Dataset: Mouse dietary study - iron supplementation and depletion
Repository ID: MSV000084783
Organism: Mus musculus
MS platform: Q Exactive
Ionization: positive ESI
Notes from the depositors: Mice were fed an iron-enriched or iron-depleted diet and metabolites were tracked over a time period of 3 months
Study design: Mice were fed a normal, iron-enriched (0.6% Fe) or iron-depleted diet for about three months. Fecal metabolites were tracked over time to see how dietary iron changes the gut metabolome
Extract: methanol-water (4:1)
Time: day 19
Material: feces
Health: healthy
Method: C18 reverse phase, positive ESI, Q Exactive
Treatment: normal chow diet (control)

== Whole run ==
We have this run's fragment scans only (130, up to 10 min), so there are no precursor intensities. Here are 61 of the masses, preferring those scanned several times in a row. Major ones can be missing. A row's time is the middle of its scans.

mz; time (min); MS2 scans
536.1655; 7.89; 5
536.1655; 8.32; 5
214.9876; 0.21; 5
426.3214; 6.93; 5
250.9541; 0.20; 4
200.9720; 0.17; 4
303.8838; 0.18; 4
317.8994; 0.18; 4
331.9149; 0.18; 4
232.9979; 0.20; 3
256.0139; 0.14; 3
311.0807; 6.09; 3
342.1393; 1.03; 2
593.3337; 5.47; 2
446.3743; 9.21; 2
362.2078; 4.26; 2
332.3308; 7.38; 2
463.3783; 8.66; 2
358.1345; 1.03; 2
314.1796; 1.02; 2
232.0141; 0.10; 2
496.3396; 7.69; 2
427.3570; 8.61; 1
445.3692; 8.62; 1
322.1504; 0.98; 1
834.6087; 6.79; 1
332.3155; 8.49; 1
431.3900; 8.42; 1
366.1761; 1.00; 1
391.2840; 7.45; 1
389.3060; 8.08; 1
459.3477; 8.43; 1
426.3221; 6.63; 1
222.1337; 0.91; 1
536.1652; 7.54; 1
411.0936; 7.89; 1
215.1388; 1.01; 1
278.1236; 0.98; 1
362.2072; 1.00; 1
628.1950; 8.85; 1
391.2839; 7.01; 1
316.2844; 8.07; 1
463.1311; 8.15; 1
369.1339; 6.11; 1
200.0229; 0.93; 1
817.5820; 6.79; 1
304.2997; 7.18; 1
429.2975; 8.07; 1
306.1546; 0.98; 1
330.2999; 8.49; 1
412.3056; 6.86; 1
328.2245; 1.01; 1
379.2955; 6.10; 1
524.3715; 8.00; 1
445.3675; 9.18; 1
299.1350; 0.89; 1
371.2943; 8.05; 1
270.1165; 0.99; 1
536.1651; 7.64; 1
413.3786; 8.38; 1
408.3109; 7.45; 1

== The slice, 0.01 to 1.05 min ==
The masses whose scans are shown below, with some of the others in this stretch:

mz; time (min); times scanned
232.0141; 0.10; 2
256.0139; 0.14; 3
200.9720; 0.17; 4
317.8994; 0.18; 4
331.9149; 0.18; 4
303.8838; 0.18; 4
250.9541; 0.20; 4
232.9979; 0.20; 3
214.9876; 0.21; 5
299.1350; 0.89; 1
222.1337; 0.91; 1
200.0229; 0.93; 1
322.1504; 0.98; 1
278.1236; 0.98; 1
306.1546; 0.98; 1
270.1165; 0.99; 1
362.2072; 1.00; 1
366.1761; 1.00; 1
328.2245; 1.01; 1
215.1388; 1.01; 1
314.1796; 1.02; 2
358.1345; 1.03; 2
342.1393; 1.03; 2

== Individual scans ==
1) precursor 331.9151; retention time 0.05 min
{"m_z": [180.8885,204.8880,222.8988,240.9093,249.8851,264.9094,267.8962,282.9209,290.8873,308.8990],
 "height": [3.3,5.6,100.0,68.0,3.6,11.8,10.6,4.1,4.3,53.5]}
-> Reads as inorganic or metal-containing ion.

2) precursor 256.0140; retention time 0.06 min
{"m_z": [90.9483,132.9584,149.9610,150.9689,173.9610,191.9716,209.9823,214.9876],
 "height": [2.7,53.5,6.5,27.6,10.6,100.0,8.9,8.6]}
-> Reads as inorganic or metal-containing ion.

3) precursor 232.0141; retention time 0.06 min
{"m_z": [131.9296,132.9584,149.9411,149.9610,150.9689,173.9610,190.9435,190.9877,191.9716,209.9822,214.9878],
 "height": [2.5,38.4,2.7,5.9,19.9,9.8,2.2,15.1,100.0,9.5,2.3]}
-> Reads as inorganic or metal-containing ion.

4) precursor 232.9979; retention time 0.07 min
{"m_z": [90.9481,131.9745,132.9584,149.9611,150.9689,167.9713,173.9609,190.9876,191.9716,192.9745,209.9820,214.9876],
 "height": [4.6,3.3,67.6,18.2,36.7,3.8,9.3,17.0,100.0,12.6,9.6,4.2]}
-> Reads as inorganic or metal-containing ion.

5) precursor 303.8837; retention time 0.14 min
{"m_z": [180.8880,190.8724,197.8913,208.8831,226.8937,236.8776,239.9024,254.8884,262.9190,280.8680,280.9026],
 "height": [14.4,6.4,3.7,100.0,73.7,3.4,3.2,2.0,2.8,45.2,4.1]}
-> Reads as inorganic or metal-containing ion.

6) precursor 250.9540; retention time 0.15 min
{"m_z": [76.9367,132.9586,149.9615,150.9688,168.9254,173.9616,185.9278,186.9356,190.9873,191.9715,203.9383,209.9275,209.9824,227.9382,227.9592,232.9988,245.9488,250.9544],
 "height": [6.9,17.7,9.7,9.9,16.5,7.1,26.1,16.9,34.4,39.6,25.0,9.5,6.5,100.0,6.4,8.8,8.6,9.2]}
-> Reads as inorganic or metal-containing ion.

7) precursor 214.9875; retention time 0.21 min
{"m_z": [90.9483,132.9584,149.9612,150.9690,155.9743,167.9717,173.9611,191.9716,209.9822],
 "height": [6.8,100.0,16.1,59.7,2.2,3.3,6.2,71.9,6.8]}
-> Reads as inorganic or metal-containing ion.

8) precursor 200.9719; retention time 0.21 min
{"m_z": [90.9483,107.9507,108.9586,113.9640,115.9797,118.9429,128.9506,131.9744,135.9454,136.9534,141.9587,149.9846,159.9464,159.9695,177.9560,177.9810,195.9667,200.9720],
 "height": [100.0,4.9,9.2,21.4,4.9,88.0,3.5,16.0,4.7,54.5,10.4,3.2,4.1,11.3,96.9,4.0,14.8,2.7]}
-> Reads as inorganic or metal-containing ion.

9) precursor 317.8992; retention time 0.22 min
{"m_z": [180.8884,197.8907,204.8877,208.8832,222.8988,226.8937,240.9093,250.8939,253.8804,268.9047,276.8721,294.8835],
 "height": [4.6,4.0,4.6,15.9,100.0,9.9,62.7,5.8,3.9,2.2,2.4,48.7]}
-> Reads as inorganic or metal-containing ion.

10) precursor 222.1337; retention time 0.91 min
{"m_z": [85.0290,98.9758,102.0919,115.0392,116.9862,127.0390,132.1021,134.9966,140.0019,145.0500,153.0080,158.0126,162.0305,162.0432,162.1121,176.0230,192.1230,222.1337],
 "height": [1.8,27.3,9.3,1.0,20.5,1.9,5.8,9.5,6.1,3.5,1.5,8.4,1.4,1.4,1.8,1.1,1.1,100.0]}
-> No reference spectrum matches. Formula: undetermined. Small ions: 132.1021 C6H14NO2+, 102.0919 C5H12NO+.

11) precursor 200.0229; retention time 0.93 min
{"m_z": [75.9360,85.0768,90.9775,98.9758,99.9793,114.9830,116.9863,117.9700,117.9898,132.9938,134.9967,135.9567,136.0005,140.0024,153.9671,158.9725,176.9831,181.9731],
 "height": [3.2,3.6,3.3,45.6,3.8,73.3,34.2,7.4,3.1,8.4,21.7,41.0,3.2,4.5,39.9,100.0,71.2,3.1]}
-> Reads as inorganic or metal-containing ion.

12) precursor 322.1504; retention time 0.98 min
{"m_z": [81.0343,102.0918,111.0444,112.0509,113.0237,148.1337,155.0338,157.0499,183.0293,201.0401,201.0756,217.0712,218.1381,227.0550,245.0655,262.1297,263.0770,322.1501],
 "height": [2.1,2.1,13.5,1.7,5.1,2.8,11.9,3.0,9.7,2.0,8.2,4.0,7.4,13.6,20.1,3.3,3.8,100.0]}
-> Fragment formulas: 245.0655 C10H13O7+, 227.0550 C10H11O6+, 155.0338 C7H7O4+, 111.0444 C6H7O2+. Ion formula probably C13H24NO8+.

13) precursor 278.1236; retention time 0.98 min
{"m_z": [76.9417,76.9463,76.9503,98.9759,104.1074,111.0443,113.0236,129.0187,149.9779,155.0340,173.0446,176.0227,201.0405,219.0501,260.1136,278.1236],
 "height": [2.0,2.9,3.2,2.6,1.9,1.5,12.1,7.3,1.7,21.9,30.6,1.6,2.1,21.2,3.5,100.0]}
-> Peaks explained: 219.0501 C8H11O7+, 173.0446 C7H9O5+, 129.0187 C5H5O4+, 113.0236 C5H5O3+. Tentatively C[N+](C)(C)CCOC(=O)CC(O)(CC(=O)O)C(=O)O (C11H20NO7, [M]+).
Structure candidates for C11H20NO7 [M]+, most likely first: 0.58 C[N+](C)(C)CCOC(=O)CC(O)(CC(=O)O)C(=O)O; 0.12 C[N+](C)(C)CCOC(=O)C(O)(CC(=O)O)CC(=O)O; 0.06 C[N+](C)(C)CCOC(=O)CC(C(=O)O)C(O)C(=O)O; 0.24 not listed

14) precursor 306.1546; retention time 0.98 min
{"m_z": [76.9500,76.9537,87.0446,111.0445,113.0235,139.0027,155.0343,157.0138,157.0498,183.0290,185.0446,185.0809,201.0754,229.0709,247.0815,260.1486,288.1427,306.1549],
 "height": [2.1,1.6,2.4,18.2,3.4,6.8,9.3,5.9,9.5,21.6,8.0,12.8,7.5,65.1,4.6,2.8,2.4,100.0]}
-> Fragment formulas: 229.0709 C10H13O6+, 111.0445 C6H7O2+. Ion formula probably C13H24NO7+.

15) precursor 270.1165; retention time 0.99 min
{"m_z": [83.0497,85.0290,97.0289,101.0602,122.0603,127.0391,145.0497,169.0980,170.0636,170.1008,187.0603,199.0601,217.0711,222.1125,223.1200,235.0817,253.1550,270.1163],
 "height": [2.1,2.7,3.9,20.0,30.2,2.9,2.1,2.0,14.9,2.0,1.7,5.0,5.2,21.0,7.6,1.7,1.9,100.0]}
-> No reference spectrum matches. Formula candidates: C13H20NO3S+, score 0.49. Losses from the precursor: CH4S to 222.1125. Small ions: 127.0391 C6H7O3+, 122.0603 C7H8NO+, 101.0602 C5H9O2+, 97.0289 C5H5O2+, 85.0290 C4H5O2+.

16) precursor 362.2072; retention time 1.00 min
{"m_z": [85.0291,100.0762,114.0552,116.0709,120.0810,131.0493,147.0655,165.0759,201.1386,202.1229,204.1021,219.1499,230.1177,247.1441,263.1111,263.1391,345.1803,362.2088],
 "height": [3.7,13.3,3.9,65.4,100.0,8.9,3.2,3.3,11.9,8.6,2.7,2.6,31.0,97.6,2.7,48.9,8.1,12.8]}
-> Peaks explained: 263.1391 C14H19N2O3+, 247.1441 C14H19N2O2+, 230.1177 C14H16NO2+, 120.0810 C8H10N+, 116.0709 C5H10NO2+, 100.0762 C5H10NO+. [M+H]+ of C19H27N3O4; a weak lead is Val-Phe-Pro, CC(C)C(N)C(=O)NC(Cc1ccccc1)C(=O)N1CCCC1C(=O)O or something close to it. Likely class: Carboxylic acids and derivatives.

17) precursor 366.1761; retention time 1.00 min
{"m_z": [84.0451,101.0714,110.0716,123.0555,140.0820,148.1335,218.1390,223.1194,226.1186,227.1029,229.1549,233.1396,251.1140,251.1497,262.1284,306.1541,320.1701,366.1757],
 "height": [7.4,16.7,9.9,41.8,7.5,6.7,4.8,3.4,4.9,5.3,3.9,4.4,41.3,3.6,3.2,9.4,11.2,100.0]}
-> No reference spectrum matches. Formula: undetermined. Losses from the precursor: CH2O2 to 320.1701. Small ions: 140.0820 C6H10N3O+, 123.0555 C6H7N2O+, 110.0716 C5H8N3+, 101.0714 C4H9N2O+, 84.0451 C4H6NO+. Often a marker: 110.0716 (histidine immonium), 84.0451 (glutamate or glutamine fragment); isomers are possible.

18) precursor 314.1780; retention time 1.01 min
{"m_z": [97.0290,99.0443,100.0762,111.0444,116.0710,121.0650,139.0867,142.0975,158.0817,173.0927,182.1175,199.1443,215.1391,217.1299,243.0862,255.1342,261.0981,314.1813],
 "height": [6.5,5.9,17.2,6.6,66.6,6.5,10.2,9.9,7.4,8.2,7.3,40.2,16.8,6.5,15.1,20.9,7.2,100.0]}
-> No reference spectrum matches. Formula: undetermined. Small ions: 158.0817 C7H12NO3+, 142.0975 C6H12N3O+, 116.0710 C5H10NO2+, 111.0444 C6H7O2+, 100.0762 C5H10NO+.

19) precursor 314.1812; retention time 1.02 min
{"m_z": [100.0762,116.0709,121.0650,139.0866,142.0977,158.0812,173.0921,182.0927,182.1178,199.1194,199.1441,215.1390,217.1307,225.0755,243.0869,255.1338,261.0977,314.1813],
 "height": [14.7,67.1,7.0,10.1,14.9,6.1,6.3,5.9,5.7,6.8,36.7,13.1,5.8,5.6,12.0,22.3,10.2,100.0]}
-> Ion formula probably C12H28NO8+. The call may need more than this one scan.

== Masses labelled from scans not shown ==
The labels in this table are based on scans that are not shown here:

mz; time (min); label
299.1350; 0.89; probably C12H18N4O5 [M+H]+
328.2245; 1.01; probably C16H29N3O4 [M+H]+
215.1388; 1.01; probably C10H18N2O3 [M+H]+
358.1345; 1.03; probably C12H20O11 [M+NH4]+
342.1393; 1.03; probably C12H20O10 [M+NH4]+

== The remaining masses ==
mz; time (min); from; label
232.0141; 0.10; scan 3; probably an inorganic or metal-containing ion
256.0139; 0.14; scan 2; probably an inorganic or metal-containing ion
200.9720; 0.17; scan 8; probably an inorganic or metal-containing ion
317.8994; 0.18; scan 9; probably an inorganic or metal-containing ion
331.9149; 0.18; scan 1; probably an inorganic or metal-containing ion
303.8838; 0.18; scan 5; probably an inorganic or metal-containing ion
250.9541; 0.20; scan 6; probably an inorganic or metal-containing ion
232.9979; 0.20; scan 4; probably an inorganic or metal-containing ion
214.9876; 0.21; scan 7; probably an inorganic or metal-containing ion
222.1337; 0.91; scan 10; no label
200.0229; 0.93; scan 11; probably an inorganic or metal-containing ion
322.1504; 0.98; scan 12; tentatively C13H24NO8+
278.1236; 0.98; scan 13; tentatively C[N+](C)(C)CCOC(=O)CC(O)(CC(=O)O)C(=O)O, C11H20NO7 [M]+
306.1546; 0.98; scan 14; tentatively C13H24NO7+
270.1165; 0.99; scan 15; no label
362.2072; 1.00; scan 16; tentatively Val-Phe-Pro or an isomer, C19H27N3O4 [M+H]+
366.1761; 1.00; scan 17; no label
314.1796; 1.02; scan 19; tentatively C12H28NO8+